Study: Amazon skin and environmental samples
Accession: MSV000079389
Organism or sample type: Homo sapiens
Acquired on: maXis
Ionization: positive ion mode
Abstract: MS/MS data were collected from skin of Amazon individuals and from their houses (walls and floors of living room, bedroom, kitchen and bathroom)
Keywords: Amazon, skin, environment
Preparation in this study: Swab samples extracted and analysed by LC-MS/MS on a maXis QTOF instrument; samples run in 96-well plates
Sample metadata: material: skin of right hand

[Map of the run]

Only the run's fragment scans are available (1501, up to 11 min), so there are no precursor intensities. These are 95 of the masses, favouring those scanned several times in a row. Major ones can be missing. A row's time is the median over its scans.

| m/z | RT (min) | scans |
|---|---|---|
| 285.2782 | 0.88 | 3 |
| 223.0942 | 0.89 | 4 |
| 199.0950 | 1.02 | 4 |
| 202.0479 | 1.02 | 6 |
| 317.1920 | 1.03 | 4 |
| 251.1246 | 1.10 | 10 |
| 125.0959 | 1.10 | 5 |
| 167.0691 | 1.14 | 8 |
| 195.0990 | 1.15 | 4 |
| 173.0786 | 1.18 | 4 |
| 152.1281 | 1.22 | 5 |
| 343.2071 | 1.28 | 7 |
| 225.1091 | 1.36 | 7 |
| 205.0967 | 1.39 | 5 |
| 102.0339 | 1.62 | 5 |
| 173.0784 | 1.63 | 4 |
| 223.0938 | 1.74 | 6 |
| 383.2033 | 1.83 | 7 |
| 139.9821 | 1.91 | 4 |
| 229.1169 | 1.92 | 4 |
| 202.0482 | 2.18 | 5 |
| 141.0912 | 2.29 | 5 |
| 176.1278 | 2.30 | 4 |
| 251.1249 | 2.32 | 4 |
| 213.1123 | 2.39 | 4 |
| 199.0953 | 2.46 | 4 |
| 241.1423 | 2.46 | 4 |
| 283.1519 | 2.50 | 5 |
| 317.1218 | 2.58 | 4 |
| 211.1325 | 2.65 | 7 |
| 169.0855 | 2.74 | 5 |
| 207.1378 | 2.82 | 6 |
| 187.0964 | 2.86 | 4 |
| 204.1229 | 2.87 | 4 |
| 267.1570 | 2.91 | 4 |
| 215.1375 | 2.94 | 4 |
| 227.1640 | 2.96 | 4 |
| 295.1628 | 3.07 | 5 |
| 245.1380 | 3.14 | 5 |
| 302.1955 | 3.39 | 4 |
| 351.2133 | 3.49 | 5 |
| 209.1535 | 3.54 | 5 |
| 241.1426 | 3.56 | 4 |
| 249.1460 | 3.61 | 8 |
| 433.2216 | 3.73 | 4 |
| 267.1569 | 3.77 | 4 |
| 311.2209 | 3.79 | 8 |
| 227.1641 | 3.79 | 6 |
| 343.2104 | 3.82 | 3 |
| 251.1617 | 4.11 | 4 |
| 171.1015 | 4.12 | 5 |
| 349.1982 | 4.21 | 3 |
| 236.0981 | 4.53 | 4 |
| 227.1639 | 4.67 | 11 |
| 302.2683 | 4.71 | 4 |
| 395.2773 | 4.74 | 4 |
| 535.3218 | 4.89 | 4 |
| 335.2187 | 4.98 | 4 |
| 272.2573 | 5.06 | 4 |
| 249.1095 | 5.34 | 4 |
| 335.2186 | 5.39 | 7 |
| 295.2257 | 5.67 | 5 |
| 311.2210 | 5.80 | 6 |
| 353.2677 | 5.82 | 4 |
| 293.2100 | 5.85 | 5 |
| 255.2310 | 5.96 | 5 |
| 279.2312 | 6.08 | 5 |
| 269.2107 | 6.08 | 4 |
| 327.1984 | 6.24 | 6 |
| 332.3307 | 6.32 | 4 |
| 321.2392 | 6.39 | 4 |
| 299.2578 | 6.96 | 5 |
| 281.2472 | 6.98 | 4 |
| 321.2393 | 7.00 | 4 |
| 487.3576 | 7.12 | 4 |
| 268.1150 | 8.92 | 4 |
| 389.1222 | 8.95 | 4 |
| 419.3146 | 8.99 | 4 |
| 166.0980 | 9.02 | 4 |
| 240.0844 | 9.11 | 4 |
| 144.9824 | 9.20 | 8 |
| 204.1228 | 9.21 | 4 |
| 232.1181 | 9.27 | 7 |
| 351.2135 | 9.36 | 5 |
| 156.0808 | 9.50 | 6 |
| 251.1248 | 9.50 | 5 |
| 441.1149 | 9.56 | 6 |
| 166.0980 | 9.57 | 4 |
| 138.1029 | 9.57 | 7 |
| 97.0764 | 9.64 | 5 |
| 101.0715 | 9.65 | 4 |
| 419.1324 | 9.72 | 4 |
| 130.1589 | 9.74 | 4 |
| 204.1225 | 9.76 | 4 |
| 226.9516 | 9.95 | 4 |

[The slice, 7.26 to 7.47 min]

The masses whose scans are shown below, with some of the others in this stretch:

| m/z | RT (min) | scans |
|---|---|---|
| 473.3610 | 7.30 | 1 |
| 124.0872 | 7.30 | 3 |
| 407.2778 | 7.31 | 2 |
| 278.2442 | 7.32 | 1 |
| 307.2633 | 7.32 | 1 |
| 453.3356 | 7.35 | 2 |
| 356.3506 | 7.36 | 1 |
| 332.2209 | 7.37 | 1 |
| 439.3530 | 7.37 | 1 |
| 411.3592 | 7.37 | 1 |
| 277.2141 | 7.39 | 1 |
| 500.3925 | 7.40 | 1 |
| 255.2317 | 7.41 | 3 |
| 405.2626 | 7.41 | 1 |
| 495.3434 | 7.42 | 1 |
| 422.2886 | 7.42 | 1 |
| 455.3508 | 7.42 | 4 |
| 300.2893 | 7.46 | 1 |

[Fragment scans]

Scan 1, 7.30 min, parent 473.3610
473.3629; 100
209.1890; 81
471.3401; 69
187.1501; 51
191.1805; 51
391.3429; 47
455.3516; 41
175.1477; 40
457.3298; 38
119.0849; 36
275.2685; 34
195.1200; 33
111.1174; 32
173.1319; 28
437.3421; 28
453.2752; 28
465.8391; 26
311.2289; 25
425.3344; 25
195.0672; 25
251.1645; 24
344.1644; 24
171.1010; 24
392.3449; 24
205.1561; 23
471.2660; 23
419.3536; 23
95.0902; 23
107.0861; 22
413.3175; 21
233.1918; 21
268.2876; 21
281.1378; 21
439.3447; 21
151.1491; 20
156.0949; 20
Best ion formula, uncertain: C30H49O4+.

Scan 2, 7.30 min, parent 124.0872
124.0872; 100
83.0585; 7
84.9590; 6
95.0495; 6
Best ion formula, uncertain: C6H10N3+. This scan alone may not settle the call.

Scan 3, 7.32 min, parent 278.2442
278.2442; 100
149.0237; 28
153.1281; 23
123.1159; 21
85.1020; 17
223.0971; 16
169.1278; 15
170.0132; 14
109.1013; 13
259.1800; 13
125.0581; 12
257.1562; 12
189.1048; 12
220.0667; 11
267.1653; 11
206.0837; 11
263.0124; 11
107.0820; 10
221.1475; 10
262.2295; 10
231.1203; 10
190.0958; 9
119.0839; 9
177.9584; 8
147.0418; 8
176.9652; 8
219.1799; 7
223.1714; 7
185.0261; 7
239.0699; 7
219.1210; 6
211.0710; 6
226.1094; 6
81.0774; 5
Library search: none. No formula scored well. Low-mass fragments fit 85.1020 C6H13+.

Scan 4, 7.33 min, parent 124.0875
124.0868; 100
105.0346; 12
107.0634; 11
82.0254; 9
Best ion formula, uncertain: C6H10N3+. This scan alone may not settle the call.

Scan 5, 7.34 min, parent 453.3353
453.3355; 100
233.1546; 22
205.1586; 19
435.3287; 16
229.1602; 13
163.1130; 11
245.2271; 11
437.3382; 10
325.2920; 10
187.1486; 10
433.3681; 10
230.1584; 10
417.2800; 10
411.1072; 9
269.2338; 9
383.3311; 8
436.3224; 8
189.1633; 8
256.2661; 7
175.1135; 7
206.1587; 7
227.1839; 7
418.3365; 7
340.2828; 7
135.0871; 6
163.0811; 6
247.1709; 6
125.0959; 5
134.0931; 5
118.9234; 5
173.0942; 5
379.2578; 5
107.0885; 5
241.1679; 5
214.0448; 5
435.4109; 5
Best ion formula, uncertain: C30H45O3+.

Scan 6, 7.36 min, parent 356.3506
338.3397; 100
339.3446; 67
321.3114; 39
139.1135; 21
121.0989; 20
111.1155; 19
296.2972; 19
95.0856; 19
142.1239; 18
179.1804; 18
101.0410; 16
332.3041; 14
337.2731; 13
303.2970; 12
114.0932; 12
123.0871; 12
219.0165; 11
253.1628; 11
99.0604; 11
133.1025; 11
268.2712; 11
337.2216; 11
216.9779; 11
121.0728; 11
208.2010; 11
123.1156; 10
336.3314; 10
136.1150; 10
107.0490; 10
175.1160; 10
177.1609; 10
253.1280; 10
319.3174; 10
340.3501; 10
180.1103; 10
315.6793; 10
The ion is C22H46NO2+. This scan alone may not settle the call. Much of the strong signal is not assigned to this ion.

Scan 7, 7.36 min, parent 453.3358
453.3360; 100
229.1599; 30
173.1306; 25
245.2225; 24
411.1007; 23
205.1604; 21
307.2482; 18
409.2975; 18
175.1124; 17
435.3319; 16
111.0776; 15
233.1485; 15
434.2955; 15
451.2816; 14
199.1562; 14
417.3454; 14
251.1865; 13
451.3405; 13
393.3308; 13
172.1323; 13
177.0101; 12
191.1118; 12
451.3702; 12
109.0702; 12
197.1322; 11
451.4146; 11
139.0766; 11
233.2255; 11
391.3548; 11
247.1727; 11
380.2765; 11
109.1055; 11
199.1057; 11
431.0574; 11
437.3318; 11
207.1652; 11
Best ion formula, uncertain: C30H45O3+. This scan alone may not settle the call. Much of the strong signal is not assigned to this ion.

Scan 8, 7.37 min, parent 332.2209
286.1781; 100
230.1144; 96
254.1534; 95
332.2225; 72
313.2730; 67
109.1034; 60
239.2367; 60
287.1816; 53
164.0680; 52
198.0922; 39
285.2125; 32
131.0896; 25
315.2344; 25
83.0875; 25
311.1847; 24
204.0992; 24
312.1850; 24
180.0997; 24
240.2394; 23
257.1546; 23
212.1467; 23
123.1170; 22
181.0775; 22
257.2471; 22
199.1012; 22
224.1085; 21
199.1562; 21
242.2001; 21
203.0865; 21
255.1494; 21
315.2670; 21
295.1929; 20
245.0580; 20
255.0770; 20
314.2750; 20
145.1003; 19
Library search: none. No formula scored well. Losses from the precursor: C2H6O to 286.1781. Low-mass fragments fit 123.1170 C9H15+.

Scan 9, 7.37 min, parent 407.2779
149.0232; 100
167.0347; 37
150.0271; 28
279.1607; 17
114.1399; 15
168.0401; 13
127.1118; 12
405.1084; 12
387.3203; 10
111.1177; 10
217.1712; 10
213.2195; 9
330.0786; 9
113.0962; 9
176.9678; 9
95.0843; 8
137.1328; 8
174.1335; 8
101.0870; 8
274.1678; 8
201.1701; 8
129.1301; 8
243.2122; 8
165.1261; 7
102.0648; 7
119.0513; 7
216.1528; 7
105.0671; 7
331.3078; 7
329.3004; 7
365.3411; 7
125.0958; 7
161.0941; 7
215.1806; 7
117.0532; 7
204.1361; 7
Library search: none. No formula scored well. Low-mass fragments fit 137.1328 C10H17+, 111.1177 C8H15+.

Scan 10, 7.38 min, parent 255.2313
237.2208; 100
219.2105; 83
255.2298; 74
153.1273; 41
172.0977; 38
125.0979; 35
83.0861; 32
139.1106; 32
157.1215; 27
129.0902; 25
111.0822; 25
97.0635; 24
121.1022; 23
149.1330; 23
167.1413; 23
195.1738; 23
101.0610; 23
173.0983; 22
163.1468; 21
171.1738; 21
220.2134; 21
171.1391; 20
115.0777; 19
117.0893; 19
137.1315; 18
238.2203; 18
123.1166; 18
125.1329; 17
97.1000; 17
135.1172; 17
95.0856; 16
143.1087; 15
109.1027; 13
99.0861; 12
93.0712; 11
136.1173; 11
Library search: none. Formula candidates: C16H31O2+ 0.89. If C16H31O2+: peaks explained: 237.2208 C16H29O+, 219.2105 C16H27+, 195.1738 C13H23O+, 171.1738 C11H23O+, 171.1391 C10H19O2+, 157.1215 C9H17O2+, 153.1273 C10H17O+, 137.1315 C10H17+, 135.1172 C10H15+, 129.0902 C7H13O2+, 125.1329 C9H17+, 123.1166 C9H15+, 121.1022 C9H13+, 95.0856 C7H11+, 83.0861 C6H11+. Losses from the precursor: H2O to 237.2208, 2 H2O to 219.2105.

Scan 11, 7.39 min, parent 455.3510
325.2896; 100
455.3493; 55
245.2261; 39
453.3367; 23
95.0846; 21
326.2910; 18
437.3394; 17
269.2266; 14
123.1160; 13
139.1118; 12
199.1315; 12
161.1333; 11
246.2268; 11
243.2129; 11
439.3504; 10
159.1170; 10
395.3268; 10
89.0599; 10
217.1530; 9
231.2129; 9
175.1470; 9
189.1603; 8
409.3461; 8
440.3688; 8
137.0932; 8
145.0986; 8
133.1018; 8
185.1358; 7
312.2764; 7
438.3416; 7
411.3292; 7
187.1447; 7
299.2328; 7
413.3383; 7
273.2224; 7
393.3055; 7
Best ion formula, uncertain: C30H47O3+. Confidence 0.86.
Peak assignments: 95.0846 C7H11+; 123.1160 C9H15+; 133.1018 C10H13+; 139.1118 C9H15O+; 159.1170 C12H15+; 161.1333 C12H17+; 175.1470 C13H19+; 245.2261 C18H29+; 269.2266 C20H29+; 273.2224 C19H29O+; 325.2896 C24H37+; 409.3461 C29H45O+ (CH2O2 lost); 437.3394 C30H45O2+ (H2O lost); 455.3493 C30H47O3+ precursor

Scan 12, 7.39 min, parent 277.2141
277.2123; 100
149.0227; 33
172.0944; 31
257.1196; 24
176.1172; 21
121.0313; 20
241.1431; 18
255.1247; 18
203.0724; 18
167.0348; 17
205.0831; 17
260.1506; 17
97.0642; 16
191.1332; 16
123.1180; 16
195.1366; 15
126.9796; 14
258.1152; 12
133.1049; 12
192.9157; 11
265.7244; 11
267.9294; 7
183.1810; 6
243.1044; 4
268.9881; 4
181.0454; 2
The ion is C16H30NaO2+. This ion alone may not settle the call. Much of the strong signal is not assigned to this ion.

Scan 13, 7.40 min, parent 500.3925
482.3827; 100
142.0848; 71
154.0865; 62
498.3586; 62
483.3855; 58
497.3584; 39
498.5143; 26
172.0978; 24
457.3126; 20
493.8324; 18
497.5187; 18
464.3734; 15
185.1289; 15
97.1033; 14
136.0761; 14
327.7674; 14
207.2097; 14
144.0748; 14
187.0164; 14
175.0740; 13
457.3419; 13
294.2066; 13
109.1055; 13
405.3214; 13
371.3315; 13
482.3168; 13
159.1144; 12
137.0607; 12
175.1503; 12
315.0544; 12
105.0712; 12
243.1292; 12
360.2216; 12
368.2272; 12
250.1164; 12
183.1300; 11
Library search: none. No formula scored well. Losses from the precursor: H2O to 482.3827. Low-mass fragments fit 137.0607 C8H9O2+, 136.0761 C8H10NO+.

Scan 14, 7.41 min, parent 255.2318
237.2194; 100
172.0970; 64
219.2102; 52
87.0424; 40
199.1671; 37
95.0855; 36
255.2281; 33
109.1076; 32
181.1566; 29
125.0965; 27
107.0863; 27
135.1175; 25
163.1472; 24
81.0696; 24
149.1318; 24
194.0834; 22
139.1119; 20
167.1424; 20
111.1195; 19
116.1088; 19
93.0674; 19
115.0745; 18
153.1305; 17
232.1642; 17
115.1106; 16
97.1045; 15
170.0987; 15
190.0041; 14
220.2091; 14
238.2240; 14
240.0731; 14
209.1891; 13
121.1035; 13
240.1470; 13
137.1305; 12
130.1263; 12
The ion is C16H31O2+. Much of the strong signal is not assigned to this ion.

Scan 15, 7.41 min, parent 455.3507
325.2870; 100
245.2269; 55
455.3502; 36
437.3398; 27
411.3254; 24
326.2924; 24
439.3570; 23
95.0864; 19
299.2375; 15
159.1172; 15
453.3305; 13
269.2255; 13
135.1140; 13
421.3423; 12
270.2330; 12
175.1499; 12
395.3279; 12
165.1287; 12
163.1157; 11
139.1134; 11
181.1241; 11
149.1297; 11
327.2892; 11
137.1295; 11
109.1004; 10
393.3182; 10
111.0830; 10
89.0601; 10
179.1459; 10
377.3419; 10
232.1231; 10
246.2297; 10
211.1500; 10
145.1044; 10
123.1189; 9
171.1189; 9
Best ion formula, uncertain: C30H47O3+. Confidence 0.61.
Peak assignments: 95.0864 C7H11+; 109.1004 C8H13+; 159.1172 C12H15+; 245.2269 C18H29+; 269.2255 C20H29+; 270.2330 C20H30+•; 299.2375 C21H31O+; 325.2870 C24H37+; 411.3254 C28H43O2+ (C2H4O lost); 437.3398 C30H45O2+ (H2O lost); 455.3502 C30H47O3+ precursor

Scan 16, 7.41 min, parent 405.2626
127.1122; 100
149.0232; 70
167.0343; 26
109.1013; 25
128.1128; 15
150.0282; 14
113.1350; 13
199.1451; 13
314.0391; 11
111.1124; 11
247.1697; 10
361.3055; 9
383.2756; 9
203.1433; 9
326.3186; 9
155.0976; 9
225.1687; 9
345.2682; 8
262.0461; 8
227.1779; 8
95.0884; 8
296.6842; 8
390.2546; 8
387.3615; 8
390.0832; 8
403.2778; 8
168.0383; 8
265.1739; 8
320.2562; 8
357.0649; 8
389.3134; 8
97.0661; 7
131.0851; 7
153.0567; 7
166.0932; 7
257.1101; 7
Best ion formula, uncertain: C24H37O5+. Confidence 0.85.
Peak assignments: 109.1013 C8H13+; 127.1122 C8H15O+; 131.0851 C10H11+; 149.0232 C8H5O3+; 167.0343 C8H7O4+; 203.1433 C14H19O+; 247.1697 C16H23O2+

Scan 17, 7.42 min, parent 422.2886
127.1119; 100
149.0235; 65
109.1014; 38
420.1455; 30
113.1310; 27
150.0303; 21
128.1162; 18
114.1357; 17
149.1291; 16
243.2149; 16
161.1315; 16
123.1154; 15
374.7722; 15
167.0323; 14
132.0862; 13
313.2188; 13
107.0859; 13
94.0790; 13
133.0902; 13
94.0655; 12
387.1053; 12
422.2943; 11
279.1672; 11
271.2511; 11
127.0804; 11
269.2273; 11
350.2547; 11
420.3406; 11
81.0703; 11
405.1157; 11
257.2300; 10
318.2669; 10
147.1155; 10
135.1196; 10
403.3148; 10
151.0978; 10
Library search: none. No formula scored well. Low-mass fragments fit 109.1014 C8H13+, 107.0859 C8H11+, 94.0655 C6H8N+, 81.0703 C6H9+.

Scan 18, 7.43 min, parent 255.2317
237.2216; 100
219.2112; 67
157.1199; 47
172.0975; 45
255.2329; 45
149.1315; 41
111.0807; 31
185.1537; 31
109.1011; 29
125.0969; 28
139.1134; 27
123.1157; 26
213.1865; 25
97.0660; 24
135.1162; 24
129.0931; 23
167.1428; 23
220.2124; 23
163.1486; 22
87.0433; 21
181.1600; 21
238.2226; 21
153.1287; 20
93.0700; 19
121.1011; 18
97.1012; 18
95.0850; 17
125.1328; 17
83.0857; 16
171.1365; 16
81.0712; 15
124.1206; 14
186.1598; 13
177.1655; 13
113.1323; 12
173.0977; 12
The ion is C16H31O2+. Confidence 1.00.
Peak assignments: 83.0857 C6H11+; 87.0433 C4H7O2+; 93.0700 C7H9+; 95.0850 C7H11+; 97.1012 C7H13+; 109.1011 C8H13+; 111.0807 C7H11O+; 113.1323 C8H17+; 121.1011 C9H13+; 125.0969 C8H13O+; 125.1328 C9H17+; 135.1162 C10H15+; 167.1428 C11H19O+ (C5H12O lost); 185.1537 C11H21O2+ (C5H10 lost); 219.2112 C16H27+ (2 H2O lost); 237.2216 C16H29O+ (H2O lost); 255.2329 C16H31O2+ precursor

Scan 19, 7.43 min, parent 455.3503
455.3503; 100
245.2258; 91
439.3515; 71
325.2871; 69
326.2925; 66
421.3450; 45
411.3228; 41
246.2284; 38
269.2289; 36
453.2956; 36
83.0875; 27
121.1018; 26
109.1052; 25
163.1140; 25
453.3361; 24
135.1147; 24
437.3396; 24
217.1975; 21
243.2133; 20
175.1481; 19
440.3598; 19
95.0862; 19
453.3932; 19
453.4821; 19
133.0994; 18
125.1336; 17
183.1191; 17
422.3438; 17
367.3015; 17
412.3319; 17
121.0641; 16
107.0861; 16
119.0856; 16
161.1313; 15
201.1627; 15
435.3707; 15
Best ion formula, uncertain: C30H47O3+.

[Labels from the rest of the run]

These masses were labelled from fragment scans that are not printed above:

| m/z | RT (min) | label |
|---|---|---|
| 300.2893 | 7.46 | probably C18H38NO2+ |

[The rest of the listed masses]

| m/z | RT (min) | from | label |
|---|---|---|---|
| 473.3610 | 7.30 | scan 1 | tentatively C30H49O4+ |
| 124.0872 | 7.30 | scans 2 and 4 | tentatively C6H10N3+ |
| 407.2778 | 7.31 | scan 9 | unknown |
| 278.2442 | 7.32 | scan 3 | unknown |
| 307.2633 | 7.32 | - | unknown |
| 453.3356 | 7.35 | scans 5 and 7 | tentatively C30H45O3+ |
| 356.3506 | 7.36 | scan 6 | probably C22H46NO2+ (the spectrum may be mixed) |
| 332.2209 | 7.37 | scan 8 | unknown |
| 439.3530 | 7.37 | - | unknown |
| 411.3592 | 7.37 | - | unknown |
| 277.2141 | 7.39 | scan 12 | probably C16H30NaO2+ (the spectrum may be mixed) |
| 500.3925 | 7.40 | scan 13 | unknown |
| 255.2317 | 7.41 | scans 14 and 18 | probably C16H31O2+ (the spectrum may be mixed) |
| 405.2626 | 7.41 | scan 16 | tentatively C24H37O5+ |
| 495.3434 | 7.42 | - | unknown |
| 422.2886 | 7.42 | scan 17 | unknown |
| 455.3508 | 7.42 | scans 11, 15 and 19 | tentatively C30H47O3+ |